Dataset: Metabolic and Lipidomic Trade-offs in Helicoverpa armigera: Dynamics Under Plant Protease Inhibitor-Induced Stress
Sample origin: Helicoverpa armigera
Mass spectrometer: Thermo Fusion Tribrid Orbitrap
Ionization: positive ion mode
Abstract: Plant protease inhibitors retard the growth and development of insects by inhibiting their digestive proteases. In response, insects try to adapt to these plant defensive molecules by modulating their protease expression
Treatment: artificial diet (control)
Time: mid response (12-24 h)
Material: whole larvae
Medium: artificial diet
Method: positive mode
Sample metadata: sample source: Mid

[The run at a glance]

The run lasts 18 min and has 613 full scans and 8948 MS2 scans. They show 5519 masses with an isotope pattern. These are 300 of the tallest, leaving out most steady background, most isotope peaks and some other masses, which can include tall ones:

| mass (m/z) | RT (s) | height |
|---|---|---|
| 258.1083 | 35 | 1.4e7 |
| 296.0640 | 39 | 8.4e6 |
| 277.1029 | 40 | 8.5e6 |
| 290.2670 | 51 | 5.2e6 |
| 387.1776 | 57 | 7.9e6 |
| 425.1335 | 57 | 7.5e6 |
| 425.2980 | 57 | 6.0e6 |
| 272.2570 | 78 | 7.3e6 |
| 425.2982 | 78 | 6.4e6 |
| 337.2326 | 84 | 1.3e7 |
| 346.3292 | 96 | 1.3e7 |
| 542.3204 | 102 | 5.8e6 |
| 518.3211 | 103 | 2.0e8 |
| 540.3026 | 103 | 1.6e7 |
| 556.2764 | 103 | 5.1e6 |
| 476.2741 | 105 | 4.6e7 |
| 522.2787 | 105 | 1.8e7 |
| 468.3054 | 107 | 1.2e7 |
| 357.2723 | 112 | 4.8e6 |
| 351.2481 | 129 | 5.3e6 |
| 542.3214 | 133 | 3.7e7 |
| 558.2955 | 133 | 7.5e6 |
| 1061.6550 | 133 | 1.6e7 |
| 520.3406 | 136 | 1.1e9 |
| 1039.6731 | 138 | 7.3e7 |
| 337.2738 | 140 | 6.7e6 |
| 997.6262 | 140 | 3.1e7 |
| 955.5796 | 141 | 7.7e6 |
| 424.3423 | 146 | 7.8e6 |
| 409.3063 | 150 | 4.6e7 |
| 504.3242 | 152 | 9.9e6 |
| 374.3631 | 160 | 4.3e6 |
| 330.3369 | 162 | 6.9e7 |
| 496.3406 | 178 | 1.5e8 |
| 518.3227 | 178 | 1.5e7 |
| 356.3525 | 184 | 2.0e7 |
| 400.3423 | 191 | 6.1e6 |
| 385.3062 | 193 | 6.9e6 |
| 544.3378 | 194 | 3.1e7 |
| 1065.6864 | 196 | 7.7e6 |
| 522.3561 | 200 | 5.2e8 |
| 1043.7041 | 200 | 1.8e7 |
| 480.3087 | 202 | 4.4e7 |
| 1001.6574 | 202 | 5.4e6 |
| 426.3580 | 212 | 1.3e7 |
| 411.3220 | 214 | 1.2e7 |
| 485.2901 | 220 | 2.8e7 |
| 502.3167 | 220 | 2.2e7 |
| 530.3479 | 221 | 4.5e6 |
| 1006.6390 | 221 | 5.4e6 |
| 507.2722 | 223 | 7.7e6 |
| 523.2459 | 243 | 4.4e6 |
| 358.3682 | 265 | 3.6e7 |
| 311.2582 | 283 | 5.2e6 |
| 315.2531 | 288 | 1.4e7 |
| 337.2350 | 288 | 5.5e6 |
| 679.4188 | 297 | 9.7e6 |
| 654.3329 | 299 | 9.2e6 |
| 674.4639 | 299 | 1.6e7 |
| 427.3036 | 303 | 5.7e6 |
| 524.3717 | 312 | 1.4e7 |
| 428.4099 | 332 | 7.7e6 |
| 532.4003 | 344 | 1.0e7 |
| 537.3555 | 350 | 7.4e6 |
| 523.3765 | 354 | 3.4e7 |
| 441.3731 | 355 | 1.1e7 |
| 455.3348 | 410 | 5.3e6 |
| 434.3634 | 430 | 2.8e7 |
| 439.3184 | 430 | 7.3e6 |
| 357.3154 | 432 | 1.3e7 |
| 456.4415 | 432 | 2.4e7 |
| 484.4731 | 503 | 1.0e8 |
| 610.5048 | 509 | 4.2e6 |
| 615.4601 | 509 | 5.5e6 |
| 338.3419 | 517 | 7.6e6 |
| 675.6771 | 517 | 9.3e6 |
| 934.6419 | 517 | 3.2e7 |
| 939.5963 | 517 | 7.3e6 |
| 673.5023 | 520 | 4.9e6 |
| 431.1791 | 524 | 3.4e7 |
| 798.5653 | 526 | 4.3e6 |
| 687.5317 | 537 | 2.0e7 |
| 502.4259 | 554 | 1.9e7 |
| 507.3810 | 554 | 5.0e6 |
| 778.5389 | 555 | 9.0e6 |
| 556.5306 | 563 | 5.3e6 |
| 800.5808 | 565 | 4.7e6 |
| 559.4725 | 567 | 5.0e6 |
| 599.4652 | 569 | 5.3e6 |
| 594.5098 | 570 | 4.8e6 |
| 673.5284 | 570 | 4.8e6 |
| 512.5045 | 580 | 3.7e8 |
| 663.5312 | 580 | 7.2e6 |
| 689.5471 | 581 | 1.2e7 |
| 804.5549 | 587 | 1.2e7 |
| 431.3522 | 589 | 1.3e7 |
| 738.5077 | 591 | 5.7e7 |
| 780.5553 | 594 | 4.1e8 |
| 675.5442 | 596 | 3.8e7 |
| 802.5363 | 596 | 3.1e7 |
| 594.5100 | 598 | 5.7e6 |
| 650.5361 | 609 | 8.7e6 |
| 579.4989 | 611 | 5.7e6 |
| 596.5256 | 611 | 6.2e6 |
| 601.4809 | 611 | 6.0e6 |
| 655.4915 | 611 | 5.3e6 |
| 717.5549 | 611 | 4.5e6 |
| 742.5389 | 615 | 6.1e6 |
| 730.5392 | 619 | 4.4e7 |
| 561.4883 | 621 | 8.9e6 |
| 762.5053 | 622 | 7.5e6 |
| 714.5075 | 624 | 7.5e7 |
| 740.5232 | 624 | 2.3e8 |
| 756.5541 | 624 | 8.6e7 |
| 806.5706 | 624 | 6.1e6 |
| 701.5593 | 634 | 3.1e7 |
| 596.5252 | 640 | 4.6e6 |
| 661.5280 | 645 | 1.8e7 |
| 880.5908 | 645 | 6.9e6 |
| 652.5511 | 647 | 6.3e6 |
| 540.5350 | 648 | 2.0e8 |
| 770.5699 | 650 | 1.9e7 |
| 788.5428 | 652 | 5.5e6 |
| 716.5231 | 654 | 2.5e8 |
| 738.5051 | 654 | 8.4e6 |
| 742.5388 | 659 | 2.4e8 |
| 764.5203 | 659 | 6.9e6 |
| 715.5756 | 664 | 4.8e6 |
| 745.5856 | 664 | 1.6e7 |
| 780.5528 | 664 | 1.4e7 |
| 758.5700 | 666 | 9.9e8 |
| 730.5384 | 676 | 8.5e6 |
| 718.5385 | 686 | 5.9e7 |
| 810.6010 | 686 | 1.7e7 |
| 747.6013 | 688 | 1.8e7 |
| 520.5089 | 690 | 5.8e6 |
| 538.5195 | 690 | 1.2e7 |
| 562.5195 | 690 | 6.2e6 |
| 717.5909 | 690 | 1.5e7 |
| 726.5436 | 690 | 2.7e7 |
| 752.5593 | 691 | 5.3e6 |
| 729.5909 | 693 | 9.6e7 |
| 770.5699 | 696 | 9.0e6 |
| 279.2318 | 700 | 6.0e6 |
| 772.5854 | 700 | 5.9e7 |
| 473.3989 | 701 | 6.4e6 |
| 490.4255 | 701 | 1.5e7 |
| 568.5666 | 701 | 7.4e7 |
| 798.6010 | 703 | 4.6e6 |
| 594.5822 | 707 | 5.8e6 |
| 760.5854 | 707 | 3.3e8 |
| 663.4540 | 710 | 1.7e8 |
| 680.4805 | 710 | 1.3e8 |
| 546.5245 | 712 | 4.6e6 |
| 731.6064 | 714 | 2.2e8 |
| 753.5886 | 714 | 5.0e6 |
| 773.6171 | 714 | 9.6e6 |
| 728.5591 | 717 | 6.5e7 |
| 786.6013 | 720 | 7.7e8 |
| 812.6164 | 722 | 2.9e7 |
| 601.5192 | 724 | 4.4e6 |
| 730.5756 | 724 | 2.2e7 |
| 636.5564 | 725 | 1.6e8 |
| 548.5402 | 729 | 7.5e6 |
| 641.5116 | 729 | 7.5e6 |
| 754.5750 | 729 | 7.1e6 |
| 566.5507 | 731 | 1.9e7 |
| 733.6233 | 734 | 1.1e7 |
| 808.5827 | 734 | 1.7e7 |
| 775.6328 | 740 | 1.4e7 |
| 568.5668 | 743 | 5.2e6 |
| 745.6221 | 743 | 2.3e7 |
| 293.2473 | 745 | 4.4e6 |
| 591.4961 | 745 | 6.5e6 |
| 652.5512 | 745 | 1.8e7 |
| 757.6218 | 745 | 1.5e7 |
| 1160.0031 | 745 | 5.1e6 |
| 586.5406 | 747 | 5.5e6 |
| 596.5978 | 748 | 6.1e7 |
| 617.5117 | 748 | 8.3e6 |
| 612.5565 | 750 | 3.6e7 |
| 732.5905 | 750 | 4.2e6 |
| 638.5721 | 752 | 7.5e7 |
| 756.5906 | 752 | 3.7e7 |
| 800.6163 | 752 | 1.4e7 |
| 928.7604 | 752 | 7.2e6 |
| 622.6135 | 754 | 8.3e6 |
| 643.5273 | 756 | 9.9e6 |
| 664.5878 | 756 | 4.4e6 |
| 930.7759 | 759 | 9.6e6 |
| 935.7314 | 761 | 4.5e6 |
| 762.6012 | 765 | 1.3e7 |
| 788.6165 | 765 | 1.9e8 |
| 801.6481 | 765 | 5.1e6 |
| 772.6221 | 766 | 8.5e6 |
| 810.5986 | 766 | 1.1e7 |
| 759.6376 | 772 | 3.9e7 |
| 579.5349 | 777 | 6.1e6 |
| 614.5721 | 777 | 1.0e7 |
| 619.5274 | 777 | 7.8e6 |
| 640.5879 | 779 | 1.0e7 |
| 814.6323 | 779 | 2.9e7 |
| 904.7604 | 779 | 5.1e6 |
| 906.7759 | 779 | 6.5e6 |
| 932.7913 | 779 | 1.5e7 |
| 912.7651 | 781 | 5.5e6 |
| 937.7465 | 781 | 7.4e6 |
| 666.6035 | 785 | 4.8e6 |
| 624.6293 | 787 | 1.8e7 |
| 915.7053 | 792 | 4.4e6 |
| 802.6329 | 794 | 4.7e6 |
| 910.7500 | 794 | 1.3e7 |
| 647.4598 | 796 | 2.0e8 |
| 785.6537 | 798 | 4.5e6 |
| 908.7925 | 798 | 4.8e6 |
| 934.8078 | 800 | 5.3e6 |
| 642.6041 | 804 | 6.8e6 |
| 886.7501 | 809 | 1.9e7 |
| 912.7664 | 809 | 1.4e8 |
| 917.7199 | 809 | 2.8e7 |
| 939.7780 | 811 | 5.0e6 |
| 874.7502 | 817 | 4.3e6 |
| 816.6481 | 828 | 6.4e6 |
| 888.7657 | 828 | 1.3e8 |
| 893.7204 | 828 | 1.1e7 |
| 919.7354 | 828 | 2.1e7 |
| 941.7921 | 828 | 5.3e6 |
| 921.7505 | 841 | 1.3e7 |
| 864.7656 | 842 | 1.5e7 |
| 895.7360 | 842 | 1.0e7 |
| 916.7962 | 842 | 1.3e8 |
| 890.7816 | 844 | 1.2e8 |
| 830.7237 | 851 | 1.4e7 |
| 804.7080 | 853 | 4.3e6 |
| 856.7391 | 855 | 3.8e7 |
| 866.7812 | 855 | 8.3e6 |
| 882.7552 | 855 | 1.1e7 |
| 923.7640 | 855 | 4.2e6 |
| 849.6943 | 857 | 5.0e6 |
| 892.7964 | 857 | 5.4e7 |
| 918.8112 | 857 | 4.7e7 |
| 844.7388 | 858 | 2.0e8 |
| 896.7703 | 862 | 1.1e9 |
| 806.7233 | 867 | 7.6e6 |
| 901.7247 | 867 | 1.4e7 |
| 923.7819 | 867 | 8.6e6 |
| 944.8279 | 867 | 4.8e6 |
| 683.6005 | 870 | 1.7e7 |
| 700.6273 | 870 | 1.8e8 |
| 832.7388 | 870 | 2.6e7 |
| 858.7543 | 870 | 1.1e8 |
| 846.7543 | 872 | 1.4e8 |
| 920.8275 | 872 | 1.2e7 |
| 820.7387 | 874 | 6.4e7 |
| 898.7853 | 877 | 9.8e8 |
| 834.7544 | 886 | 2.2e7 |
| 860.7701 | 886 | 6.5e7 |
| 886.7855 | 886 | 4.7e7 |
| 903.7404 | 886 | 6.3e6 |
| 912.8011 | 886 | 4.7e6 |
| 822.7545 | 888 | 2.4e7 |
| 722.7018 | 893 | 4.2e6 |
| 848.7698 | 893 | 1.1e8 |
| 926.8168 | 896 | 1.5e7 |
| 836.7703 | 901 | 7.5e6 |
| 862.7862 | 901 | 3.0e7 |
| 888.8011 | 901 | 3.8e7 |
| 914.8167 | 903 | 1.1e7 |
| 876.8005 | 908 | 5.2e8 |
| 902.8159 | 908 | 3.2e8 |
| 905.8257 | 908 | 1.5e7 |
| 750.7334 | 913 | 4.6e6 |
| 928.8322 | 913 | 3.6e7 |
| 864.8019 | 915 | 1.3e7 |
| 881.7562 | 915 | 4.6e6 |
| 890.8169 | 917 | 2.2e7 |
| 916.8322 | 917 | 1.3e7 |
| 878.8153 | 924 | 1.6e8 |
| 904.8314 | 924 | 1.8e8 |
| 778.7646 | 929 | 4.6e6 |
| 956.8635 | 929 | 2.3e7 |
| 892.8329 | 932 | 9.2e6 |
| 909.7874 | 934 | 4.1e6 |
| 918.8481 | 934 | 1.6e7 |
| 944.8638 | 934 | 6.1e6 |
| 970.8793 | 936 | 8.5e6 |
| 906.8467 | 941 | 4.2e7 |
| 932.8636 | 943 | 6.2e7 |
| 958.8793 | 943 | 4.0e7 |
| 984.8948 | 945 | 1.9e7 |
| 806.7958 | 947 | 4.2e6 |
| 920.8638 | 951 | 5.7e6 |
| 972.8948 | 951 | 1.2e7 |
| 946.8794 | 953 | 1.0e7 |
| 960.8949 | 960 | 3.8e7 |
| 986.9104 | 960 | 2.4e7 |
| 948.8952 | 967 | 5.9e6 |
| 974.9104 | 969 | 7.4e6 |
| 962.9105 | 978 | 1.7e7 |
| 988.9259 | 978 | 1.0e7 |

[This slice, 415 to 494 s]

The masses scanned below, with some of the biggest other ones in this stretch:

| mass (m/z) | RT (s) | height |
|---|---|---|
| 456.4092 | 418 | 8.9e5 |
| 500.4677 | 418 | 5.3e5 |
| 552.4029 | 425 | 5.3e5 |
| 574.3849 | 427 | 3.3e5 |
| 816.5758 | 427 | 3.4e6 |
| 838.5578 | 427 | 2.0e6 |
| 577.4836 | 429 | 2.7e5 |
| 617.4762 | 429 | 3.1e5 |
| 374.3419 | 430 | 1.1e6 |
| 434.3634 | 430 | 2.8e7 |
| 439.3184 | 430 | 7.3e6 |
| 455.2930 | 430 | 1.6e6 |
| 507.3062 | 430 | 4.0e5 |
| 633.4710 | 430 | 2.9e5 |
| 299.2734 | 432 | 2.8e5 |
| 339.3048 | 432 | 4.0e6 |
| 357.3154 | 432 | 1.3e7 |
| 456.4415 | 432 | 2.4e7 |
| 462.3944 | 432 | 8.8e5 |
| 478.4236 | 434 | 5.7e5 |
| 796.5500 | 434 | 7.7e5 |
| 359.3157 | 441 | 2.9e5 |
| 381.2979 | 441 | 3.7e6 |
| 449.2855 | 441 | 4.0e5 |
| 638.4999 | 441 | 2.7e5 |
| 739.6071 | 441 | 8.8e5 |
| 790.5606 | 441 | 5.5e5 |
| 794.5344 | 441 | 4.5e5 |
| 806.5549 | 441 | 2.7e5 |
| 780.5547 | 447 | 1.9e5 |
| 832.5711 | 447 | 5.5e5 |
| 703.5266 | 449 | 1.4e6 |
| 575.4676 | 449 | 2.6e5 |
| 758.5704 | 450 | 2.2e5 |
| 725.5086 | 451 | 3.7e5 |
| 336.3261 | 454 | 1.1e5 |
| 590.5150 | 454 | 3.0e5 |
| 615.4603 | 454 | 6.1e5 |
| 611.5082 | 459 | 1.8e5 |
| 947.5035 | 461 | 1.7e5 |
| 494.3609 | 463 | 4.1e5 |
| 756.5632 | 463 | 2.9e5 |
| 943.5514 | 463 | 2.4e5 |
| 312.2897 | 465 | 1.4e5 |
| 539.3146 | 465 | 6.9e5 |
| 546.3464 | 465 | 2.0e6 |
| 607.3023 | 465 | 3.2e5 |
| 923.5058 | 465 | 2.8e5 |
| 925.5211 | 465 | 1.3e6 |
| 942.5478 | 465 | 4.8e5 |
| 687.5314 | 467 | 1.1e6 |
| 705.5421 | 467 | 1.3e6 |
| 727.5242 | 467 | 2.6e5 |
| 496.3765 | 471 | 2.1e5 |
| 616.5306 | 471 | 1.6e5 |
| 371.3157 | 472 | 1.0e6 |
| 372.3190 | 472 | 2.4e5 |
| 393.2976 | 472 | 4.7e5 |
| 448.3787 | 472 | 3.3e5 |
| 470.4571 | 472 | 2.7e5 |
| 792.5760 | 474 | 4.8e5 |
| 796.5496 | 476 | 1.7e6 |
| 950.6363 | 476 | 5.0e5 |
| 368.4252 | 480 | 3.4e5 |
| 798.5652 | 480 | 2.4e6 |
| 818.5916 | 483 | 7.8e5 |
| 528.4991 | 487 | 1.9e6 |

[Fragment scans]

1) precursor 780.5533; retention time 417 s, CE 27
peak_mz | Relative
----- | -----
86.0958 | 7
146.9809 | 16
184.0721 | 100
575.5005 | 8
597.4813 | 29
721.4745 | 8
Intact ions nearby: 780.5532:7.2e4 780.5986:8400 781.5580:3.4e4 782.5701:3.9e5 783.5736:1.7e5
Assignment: Ion formula probably C42H80NNaO8P+.
Peak formulas, by exact mass:
  86.0958: C5H12N+
  146.9809: C2H5NaO4P+
  575.5005: C37H67O4+
  721.4745: C39H71NaO8P+ loss of C3H9N

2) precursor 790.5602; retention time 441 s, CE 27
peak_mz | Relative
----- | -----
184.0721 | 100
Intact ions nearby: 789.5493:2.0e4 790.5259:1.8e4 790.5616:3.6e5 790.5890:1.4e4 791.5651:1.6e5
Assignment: C42H81NO10P+; most likely C42H80NO10P as [M+H]+. No structure assigned.
Peak formulas, by exact mass:
  184.0721: C5H15NO4P+

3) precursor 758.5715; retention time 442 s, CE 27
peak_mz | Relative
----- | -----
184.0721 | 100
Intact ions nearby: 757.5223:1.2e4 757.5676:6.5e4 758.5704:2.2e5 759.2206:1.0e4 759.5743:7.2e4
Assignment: Level 3: PC 34:2 | C42H80NO8P | [M+H]+.
Peak formulas, by exact mass:
  184.0721: C5H15NO4P+

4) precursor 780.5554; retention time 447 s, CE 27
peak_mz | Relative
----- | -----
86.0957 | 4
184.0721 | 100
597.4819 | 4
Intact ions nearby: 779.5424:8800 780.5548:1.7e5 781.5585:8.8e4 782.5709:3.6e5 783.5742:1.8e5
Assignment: C44H79NO8P+; most likely C44H78NO8P as [M+H]+. No structure assigned.
Peak formulas, by exact mass:
  86.0957: C5H12N+
  184.0721: C5H15NO4P+
  597.4819: C32H70O7P+

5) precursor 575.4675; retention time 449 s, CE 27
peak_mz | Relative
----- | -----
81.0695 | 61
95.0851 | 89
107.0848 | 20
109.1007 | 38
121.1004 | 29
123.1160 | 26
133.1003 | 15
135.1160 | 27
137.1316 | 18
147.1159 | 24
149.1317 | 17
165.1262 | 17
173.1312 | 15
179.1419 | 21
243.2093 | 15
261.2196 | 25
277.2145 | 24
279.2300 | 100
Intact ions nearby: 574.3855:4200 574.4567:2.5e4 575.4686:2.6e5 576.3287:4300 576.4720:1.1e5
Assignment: Ion formula probably C36H63O5+.
Peak formulas, by exact mass:
  81.0695: C6H9+
  95.0851: C7H11+
  107.0848: C8H11+
  109.1007: C8H13+
  121.1004: C9H13+
  123.1160: C9H15+
  133.1003: C10H13+
  135.1160: C10H15+
  137.1316: C10H17+
  147.1159: C11H15+
  149.1317: C11H17+
  165.1262: C11H17O+
  173.1312: C13H17+
  179.1419: C12H19O+
  243.2093: C18H27+
  261.2196: C18H29O+
  277.2145: C18H29O2+
  279.2300: C18H31O2+

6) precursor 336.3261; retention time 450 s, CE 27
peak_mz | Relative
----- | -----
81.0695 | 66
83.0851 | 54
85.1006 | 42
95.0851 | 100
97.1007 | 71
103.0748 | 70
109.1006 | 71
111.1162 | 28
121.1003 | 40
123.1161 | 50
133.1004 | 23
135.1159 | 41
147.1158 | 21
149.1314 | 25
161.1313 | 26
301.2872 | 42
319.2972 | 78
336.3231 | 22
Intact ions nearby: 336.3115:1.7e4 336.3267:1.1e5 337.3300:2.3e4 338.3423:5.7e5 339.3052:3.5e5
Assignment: C22H42NO+; most likely C22H41NO as [M+H]+. No structure assigned.
Peak formulas, by exact mass:
  81.0695: C6H9+
  83.0851: C6H11+
  85.1006: C6H13+
  95.0851: C7H11+
  97.1007: C7H13+
  109.1006: C8H13+
  111.1162: C8H15+
  121.1003: C9H13+
  123.1161: C9H15+
  133.1004: C10H13+
  135.1159: C10H15+
  147.1158: C11H15+
  149.1314: C11H17+
  161.1313: C12H17+
  301.2872: C22H37+ loss of H2O + NH3
  319.2972: C22H39O+ loss of NH3
  336.3231: C22H42NO+ (precursor)

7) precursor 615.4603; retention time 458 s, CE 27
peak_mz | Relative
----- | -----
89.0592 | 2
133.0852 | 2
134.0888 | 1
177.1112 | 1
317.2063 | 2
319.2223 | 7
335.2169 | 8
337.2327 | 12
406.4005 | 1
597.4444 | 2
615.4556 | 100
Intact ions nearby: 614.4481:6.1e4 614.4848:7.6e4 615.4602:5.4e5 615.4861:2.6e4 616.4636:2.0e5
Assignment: Ion formula probably C36H64NaO6+.
Peak formulas, by exact mass:
  317.2063: C18H30NaO3+
  319.2223: C18H32NaO3+
  335.2169: C18H32NaO4+
  337.2327: C18H34NaO4+
  597.4444: C36H62NaO5+ loss of H2O
  615.4556: C36H64NaO6+ (precursor)

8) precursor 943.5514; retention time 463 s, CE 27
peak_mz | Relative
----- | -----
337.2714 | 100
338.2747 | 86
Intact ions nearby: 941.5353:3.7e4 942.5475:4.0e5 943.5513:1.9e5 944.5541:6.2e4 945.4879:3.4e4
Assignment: Ion formula probably C47H75N8O12+. This spectrum alone may not be enough to confirm it.
Peak formulas, by exact mass:
  337.2714: C21H37O3+
  338.2747: C14H36N5O4+

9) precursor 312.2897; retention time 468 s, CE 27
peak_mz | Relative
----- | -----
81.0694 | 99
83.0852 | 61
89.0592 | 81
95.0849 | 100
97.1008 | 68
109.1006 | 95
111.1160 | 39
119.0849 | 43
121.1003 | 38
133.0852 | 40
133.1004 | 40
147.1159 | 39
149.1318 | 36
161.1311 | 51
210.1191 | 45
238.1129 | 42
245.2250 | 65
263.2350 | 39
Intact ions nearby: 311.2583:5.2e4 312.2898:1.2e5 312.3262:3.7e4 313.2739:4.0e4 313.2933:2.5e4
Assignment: Ion formula probably C19H38NO2+.
Peak formulas, by exact mass:
  81.0694: C6H9+
  83.0852: C6H11+
  95.0849: C7H11+
  97.1008: C7H13+
  109.1006: C8H13+
  111.1160: C8H15+
  119.0849: C9H11+
  121.1003: C9H13+
  133.1004: C10H13+
  147.1159: C11H15+
  149.1318: C11H17+
  161.1311: C12H17+
  245.2250: C18H29+
  263.2350: C18H31O+

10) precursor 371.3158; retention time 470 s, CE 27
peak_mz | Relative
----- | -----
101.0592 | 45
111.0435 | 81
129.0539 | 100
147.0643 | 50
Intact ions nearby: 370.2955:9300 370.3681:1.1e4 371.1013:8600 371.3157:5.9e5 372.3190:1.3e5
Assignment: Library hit: Di(2-ethylhexyl) adipate; C22H42O4; [M+H]+; CCCCC(CC)COC(=O)CCCCC(=O)OCC(CC)CCCC.
Peak formulas, by exact mass:
  101.0592: C5H9O2+
  111.0435: C6H7O2+
  129.0539: C6H9O3+
  147.0643: C6H11O4+

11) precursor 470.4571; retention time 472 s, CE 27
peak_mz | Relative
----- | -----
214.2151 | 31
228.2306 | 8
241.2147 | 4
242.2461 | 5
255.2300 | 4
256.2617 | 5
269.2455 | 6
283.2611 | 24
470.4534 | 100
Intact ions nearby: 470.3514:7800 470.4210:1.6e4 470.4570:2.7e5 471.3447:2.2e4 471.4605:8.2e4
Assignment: Tentatively the lipid Cer 29:0;O2 (C29H59NO3, [M+H]+). This scan alone may not settle the call.
Peak formulas, by exact mass:
  214.2151: C13H28NO+
  228.2306: C14H30NO+
  241.2147: C15H29O2+
  242.2461: C15H32NO+
  255.2300: C16H31O2+
  256.2617: C16H34NO+
  269.2455: C17H33O2+
  283.2611: C18H35O2+
  470.4534: C29H60NO3+ (precursor)

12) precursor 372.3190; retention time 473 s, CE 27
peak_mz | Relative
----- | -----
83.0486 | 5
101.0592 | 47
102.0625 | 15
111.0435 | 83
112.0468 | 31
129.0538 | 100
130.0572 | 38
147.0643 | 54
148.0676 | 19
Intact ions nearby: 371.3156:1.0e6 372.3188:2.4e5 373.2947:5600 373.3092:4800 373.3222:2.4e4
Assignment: Likely Di(2-ethylhexyl) adipate, CCCCC(CC)COC(=O)CCCCC(=O)OCC(CC)CCCC (C22H42O4, [M+H]+). The selected precursor is its M+1 isotope peak.

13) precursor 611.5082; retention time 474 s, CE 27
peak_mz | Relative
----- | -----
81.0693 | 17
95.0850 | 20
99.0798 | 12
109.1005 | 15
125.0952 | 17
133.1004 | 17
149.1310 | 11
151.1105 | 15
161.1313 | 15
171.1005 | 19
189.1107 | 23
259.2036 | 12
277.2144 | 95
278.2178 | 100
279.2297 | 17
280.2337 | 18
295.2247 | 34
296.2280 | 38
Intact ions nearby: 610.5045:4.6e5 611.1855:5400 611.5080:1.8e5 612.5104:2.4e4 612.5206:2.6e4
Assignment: C36H68NO6+; most likely C36H64O6 as [M+NH4]+. No structure assigned. The selected precursor is its M+1 isotope peak.

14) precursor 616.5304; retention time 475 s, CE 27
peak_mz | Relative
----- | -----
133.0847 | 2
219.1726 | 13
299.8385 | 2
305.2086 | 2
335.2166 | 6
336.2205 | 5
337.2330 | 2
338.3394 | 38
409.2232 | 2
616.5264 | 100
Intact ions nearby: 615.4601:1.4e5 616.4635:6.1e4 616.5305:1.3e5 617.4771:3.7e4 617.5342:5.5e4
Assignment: Ion formula probably C39H70NO4+.
Peak formulas, by exact mass:
  219.1726: C15H23O+
  305.2086: C19H29O3+
  338.3394: C22H44NO+
  616.5264: C39H70NO4+ (precursor)
Possible structures for C39H69NO4 [M+H]+ (probability):
  CCCCCCCCCCCCCCCCCCCC(=O)NCCOC(=O)CCc1cc(C(C)(C)C)c(O)c(C(C)(C)C)c1 (in silico) (0.10)
  not listed (0.90)

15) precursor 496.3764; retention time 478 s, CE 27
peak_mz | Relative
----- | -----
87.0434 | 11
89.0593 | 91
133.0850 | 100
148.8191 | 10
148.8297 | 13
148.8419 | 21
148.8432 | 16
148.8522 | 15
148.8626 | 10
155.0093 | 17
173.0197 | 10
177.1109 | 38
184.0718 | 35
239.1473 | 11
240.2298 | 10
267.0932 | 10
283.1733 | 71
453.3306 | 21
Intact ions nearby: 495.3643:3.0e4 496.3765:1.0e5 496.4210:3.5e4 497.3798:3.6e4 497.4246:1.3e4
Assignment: Tentatively the lipid LPE O-20:0 (C25H54NO6P, [M+H]+).
Peak formulas, by exact mass:
  87.0434: C4H7O2+
  155.0093: C3H8O5P+
  173.0197: C3H10O6P+
  184.0718: C5H15NO4P+
  453.3306: C23H50O6P+ loss of C2H5N

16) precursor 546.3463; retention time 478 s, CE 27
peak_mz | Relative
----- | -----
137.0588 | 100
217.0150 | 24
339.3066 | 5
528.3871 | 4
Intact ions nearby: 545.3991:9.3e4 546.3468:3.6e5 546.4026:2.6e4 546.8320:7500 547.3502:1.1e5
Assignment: Ion formula C28H52NO7S+; adduct and structure open.
Peak formulas, by exact mass:
  137.0588: C8H9O2+
  217.0150: C8H9O5S+
  339.3066: C22H43S+

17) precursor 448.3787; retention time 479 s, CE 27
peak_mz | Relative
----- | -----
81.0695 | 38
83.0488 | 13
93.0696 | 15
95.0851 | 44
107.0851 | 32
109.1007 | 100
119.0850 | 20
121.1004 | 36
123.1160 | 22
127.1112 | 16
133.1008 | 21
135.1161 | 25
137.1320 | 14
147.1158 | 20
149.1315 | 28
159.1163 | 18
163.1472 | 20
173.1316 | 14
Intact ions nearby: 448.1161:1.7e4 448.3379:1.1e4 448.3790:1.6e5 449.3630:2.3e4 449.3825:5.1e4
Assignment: C28H50NO3+; most likely C28H46O3 as [M+NH4]+. No structure assigned.
Peak formulas, by exact mass:
  81.0695: C6H9+
  83.0488: C5H7O+
  93.0696: C7H9+
  95.0851: C7H11+
  107.0851: C8H11+
  109.1007: C8H13+
  119.0850: C9H11+
  121.1004: C9H13+
  123.1160: C9H15+
  127.1112: C8H15O+
  133.1008: C10H13+
  135.1161: C10H15+
  137.1320: C10H17+
  147.1158: C11H15+
  149.1315: C11H17+
  159.1163: C12H15+
  163.1472: C12H19+
  173.1316: C13H17+

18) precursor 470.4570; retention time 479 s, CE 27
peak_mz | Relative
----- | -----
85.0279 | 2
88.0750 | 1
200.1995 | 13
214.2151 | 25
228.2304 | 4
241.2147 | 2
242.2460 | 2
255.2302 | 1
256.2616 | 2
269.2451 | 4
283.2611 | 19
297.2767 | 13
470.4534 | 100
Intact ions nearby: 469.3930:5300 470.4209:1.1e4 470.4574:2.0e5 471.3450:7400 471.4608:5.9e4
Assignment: Level 4: C29H59NO3 | [M+H]+.
Peak formulas, by exact mass:
  85.0279: C4H5O2+
  88.0750: C4H10NO+
  200.1995: C12H26NO+
  214.2151: C13H28NO+
  228.2304: C14H30NO+
  241.2147: C15H29O2+
  242.2460: C15H32NO+
  255.2302: C16H31O2+
  256.2616: C16H34NO+
  269.2451: C17H33O2+
  283.2611: C18H35O2+
  297.2767: C19H37O2+
  470.4534: C29H60NO3+ (precursor)

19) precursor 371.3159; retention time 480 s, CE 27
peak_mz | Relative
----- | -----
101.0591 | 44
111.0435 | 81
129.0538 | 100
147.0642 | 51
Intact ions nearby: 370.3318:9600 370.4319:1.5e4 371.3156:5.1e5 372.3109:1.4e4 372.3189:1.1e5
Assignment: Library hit: Di(2-ethylhexyl) adipate; C22H42O4; [M+H]+; CCCCC(CC)COC(=O)CCCCC(=O)OCC(CC)CCCC.
Peak formulas, by exact mass:
  101.0591: C5H9O2+
  111.0435: C6H7O2+
  129.0538: C6H9O3+
  147.0642: C6H11O4+

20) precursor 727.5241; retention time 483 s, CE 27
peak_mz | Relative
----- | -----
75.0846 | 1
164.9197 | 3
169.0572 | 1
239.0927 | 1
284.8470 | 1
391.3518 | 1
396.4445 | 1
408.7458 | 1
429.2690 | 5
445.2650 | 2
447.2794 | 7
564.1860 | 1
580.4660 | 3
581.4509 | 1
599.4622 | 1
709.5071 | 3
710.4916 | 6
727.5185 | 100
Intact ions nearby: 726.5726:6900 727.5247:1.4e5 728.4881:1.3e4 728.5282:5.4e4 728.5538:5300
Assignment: Ion formula probably C41H72N2NaO7+.
Peak formulas, by exact mass:
  169.0572: C5H10N2NaO3+
  239.0927: C15H13NO2+•
  429.2690: C23H38N2NaO4+
  445.2650: C23H38N2NaO5+
  447.2794: C23H40N2NaO5+
  580.4660: C36H63NNaO3+
  709.5071: C41H70N2NaO6+ loss of H2O
  710.4916: C41H69NNaO7+ loss of NH3
  727.5185: C41H72N2NaO7+ (precursor)
Possible structures for C41H72N2O7 [M+Na]+ (probability):
  CCCCCC=CCC=CCCCCCCCC(=O)OC(C=CCCCCCCCC)CCCCCCC(=O)NCC(=O)NC(CO)C(=O)O (0.48)
  not listed (0.52)

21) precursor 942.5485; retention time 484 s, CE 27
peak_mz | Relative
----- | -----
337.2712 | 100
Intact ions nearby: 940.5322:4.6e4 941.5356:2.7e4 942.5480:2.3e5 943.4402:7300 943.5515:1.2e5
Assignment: Ion formula probably C45H86NO15P2+. This ion alone may not settle the call.
Peak formulas, by exact mass:
  337.2712: C21H37O3+

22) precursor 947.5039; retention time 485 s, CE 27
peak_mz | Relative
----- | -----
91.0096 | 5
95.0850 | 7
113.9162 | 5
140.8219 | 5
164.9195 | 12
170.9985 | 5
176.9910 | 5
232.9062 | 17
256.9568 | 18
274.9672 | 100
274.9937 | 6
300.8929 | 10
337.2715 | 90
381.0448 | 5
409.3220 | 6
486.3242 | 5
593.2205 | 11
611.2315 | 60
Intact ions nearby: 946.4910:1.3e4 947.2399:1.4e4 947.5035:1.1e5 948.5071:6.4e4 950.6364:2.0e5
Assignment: Elutes with scan 21, and the two masses fit one molecule, C45H82O15P2, as [M+NH4]+ there and [M+Na]+ here. Tentatively CCCCCC=CCC=CCCCCCCCC(=O)OCC(O)COP(=O)(O)OCC(O)COP(=O)(O)OCC(O)COC(=O)CCCCCCCC=CCC=CCCCCC or a related isomer (C45H82O15P2, [M+Na]+).
Peak formulas, by exact mass:
  95.0850: C7H11+
  176.9910: C3H7NaO5P+
  256.9568: C3H8NaO8P2+
  274.9672: C3H10NaO9P2+
  337.2715: C21H37O3+
  593.2205: C24H44NaO11P2+
  611.2315: C24H46NaO12P2+

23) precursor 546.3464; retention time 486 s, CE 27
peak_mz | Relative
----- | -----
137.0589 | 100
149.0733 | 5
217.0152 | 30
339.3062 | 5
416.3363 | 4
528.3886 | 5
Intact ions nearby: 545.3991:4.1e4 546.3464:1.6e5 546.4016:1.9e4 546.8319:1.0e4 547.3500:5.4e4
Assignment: C28H52NO7S+; most likely C28H48O7S as [M+NH4]+. No structure assigned.
Peak formulas, by exact mass:
  137.0589: C8H9O2+
  217.0152: C8H9O5S+
  339.3062: C22H43S+
  416.3363: C23H46NO5+

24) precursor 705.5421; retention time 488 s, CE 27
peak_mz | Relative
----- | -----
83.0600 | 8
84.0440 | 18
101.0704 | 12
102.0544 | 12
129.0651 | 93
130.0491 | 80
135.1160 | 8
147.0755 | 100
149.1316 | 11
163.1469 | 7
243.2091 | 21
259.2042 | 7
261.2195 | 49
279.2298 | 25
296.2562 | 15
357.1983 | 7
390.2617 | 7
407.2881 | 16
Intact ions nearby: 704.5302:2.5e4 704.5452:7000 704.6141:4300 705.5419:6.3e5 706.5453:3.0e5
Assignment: Ion formula probably C41H73N2O7+. This ion alone may not settle the call.
Peak formulas, by exact mass:
  83.0600: C4H7N2+
  84.0440: C4H6NO+
  101.0704: C4H9N2O+
  102.0544: C4H8NO2+
  129.0651: C5H9N2O2+
  130.0491: C5H8NO3+
  135.1160: C10H15+
  147.0755: C5H11N2O3+
  149.1316: C11H17+
  163.1469: C12H19+
  243.2091: C18H27+
  259.2042: C18H27O+
  261.2195: C18H29O+
  279.2298: C18H31O2+
  296.2562: C18H34NO2+
  390.2617: C23H36NO4+
  407.2881: C23H39N2O4+

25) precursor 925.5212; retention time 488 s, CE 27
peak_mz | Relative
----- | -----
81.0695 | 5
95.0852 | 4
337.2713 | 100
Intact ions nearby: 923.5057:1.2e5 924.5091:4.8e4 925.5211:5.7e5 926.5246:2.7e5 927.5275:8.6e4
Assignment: Comes out with scan 22, and together they fit one molecule, C45H82O15P2, as [M+Na]+ there and [M+H]+ here. [M+H]+ of C45H82O15P2; probably DLCL 36:4, CCCCCC=CC=CCCCCCCCCC(=O)OCC(O)COP(=O)(O)OCC(O)COP(=O)(O)OCC(O)COC(=O)CCCCCCCCC=CC=CCCCCC or a near isomer.
Peak formulas, by exact mass:
  81.0695: C6H9+
  95.0852: C7H11+
  337.2713: C21H37O3+
Possible structures for C45H82O15P2 [M+H]+ (probability):
  DLCL 36:4, CCCCCC=CC=CCCCCCCCCC(=O)OCC(O)COP(=O)(O)OCC(O)COP(=O)(O)OCC(O)COC(=O)CCCCCCCCC=CC=CCCCCC (0.40)
  not listed (0.60)

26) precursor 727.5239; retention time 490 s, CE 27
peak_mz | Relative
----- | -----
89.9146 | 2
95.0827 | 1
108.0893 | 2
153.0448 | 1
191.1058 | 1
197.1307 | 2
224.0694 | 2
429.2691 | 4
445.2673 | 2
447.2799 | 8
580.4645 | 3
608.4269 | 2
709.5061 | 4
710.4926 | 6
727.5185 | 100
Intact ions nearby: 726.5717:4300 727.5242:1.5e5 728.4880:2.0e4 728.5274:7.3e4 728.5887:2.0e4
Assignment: Comes out with scan 24, and the two masses fit one molecule, C41H72N2O7, as [M+H]+ there and [M+Na]+ here. So this ion is probably C41H72N2NaO7+.
Peak formulas, by exact mass:
  191.1058: C12H15O2+
  197.1307: C15H17+
  224.0694: C14H10NO2+
  429.2691: C23H38N2NaO4+
  445.2673: C25H37N2O5+
  447.2799: C23H40N2NaO5+
  709.5061: C41H70N2NaO6+ loss of H2O
  710.4926: C41H69NNaO7+ loss of NH3
  727.5185: C41H72N2NaO7+ (precursor)
Possible structures for C41H72N2O7 [M+Na]+ (probability):
  CCCCCC=CCC=CCCCCCCCC(=O)OC(C=CCCCCCCCC)CCCCCCC(=O)NCC(=O)NC(CO)C(=O)O (0.48)
  not listed (0.52)

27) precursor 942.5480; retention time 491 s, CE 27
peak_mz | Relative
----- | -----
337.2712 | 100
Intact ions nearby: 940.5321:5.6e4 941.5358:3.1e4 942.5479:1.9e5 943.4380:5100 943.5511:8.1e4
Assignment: Appears at about the same time as scan 25, and the two masses fit one molecule, C45H82O15P2, as [M+H]+ there and [M+NH4]+ here. So this ion is probably C45H86NO15P2+.
Peak formulas, by exact mass:
  337.2712: C21H37O3+

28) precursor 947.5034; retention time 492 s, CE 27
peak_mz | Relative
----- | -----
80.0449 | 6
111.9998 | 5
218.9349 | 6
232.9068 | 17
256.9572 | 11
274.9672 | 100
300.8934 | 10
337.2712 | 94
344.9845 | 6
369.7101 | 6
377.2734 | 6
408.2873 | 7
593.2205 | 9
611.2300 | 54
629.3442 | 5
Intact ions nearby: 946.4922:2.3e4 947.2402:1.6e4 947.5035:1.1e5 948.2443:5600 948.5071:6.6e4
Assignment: Elutes with scan 25, and together they fit one molecule, C45H82O15P2, as [M+H]+ there and [M+Na]+ here. From this scan alone: Tentatively CCCCCC=CCC=CCCCCCCCC(=O)OCC(O)COP(=O)(O)OCC(O)COP(=O)(O)OCC(O)COC(=O)CCCCCCCC=CCC=CCCCCC or a related isomer (C45H82O15P2, [M+Na]+).
Peak formulas, by exact mass:
  256.9572: C3H8NaO8P2+
  274.9672: C3H10NaO9P2+
  337.2712: C21H37O3+
  593.2205: C24H44NaO11P2+

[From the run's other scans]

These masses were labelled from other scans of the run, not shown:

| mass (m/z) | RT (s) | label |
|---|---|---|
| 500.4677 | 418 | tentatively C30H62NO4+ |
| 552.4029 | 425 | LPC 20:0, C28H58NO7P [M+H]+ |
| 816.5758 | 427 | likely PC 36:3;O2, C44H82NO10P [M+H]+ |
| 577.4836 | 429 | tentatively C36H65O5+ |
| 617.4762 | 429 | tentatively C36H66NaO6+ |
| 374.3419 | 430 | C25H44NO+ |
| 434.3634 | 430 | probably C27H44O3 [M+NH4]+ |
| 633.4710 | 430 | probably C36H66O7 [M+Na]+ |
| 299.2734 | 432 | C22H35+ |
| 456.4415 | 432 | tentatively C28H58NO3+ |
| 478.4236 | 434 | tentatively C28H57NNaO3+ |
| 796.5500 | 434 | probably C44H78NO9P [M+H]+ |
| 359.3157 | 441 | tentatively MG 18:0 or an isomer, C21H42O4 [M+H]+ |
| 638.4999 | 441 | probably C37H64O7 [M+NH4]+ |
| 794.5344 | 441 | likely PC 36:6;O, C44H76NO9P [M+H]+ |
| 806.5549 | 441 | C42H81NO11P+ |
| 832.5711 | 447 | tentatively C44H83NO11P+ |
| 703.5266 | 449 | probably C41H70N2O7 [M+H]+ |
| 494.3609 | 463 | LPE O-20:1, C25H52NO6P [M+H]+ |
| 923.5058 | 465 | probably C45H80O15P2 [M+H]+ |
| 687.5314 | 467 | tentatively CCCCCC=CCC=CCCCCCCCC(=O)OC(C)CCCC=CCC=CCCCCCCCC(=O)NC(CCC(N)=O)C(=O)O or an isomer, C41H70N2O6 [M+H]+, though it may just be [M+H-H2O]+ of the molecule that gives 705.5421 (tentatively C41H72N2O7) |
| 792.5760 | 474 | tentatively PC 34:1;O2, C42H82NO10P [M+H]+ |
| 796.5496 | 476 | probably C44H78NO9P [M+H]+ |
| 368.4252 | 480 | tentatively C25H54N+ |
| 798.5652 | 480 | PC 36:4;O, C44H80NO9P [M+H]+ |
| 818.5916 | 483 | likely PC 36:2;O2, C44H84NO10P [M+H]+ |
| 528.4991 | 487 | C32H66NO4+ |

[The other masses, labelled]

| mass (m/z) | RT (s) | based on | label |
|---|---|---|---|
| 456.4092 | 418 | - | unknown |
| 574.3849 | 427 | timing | probably [M+Na]+ of the molecule that gives 552.4029 (LPC 20:0) |
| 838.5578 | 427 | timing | probably [M+Na]+ of the molecule that gives 816.5758 (likely PC 36:3;O2) |
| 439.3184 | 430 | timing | probably [M+Na]+ of the molecule that gives 434.3634 (C27H44O3) |
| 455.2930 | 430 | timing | probably [M+K]+ of the molecule that gives 434.3634 (C27H44O3) |
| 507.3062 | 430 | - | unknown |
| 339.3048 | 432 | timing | probably [M+H-H2O]+ of the molecule that gives 374.3419 (C25H40O) |
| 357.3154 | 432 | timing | probably [M+H]+ of the molecule that gives 374.3419 (C25H40O) |
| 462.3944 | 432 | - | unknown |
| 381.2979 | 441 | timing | probably [M+Na]+ of the molecule that gives 359.3157 (tentatively MG 18:0 or an isomer) |
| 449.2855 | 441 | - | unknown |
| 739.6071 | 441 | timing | probably [2M+Na]+ of the molecule that gives 359.3157 (tentatively MG 18:0 or an isomer) |
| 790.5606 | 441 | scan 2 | probably C42H80NO10P [M+H]+ |
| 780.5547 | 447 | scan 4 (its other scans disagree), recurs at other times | probably C44H78NO8P [M+H]+ (perhaps background, or a peak's tail) |
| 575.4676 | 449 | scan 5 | tentatively C36H63O5+ |
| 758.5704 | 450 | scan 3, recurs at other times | PC 34:2, C42H80NO8P [M+H]+ (perhaps background, or a peak's tail) |
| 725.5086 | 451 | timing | probably [M+Na]+ of the molecule that gives 703.5266 (C41H70N2O7) |
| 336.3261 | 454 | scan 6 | probably C22H41NO [M+H]+ |
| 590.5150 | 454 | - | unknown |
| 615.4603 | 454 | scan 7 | tentatively C36H64NaO6+ |
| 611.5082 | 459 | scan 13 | perhaps an isotope peak of C36H68NO6+ |
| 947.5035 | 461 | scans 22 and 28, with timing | tentatively CCCCCC=CCC=CCCCCCCCC(=O)OCC(O)COP(=O)(O)OCC(O)COP(=O)(O)OCC(O)COC(=O)CCCCCCCC=CCC=CCCCCC or an isomer, C45H82O15P2 [M+Na]+, though it may just be [M+Na]+ of the molecule that gives 925.5211 (likely DLCL 36:4 or an isomer) |
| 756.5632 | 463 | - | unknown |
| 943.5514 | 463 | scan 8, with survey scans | probably an isotope peak of 942.5478, and not the ion that its scan alone suggests |
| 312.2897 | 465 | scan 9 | tentatively C19H38NO2+ |
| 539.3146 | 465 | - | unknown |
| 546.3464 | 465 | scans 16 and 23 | probably C28H48O7S [M+NH4]+ |
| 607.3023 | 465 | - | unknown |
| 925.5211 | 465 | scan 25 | likely DLCL 36:4 or an isomer, C45H82O15P2 [M+H]+ |
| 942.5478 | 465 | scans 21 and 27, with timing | probably [M+NH4]+ of the molecule that gives 925.5211 (likely DLCL 36:4 or an isomer) |
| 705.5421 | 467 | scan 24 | tentatively C41H73N2O7+, which with 727.5242 fits [M+H]+ of C41H72N2O7 |
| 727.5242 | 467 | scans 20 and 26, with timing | probably [M+Na]+ of the molecule that gives 705.5421 (tentatively C41H72N2O7) |
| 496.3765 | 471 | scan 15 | tentatively LPE O-20:0, C25H54NO6P [M+H]+ |
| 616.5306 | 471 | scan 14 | tentatively C39H70NO4+ |
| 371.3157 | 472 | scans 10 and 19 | putatively Di(2-ethylhexyl) adipate, C22H42O4 [M+H]+, usually a lab contaminant |
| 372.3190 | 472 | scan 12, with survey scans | probably an isotope peak of 371.3157 |
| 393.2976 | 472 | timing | probably [M+Na]+ of the molecule that gives 371.3157 (putatively Di(2-ethylhexyl) adipate), usually a lab contaminant |
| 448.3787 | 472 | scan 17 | probably C28H46O3 [M+NH4]+ |
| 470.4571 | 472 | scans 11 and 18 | tentatively Cer 29:0;O2, C29H59NO3 [M+H]+ |
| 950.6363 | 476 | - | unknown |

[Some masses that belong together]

- At 425 s, 2 masses probably come from one molecule, LPC 20:0 (C28H58NO7P): 552.4029 [M+H]+ and 574.3849 [M+Na]+.
- At 427 s, 2 masses probably come from one molecule, likely PC 36:3;O2 (C44H82NO10P): 816.5758 [M+H]+ and 838.5578 [M+Na]+.
- At 430 s, 3 masses probably come from one molecule, C27H44O3: 434.3634 [M+NH4]+, 439.3184 [M+Na]+ and 455.2930 [M+K]+.
- At 430 s, 3 masses probably come from one molecule, C25H40O: 374.3419 [M+NH4]+, 357.3154 [M+H]+ and 339.3048 [M+H-H2O]+.
- At 441 s, 3 masses probably come from one molecule, tentatively MG 18:0 or an isomer (C21H42O4): 359.3157 [M+H]+, 381.2979 [M+Na]+ and 739.6071 [2M+Na]+.
- At 449 s, 2 masses probably come from one molecule, C41H70N2O7: 703.5266 [M+H]+ and 725.5086 [M+Na]+.
- At 465 s, 2 masses probably come from one molecule, likely DLCL 36:4 or an isomer (C45H82O15P2): 925.5211 [M+H]+ and 942.5478 [M+NH4]+.
- At 467 s, 2 masses probably come from one molecule, C41H72N2O7: 705.5421 [M+H]+ and 727.5242 [M+Na]+.
- At 472 s, 2 masses probably come from one molecule, putatively Di(2-ethylhexyl) adipate (C22H42O4), usually a lab contaminant: 371.3157 [M+H]+ and 393.2976 [M+Na]+.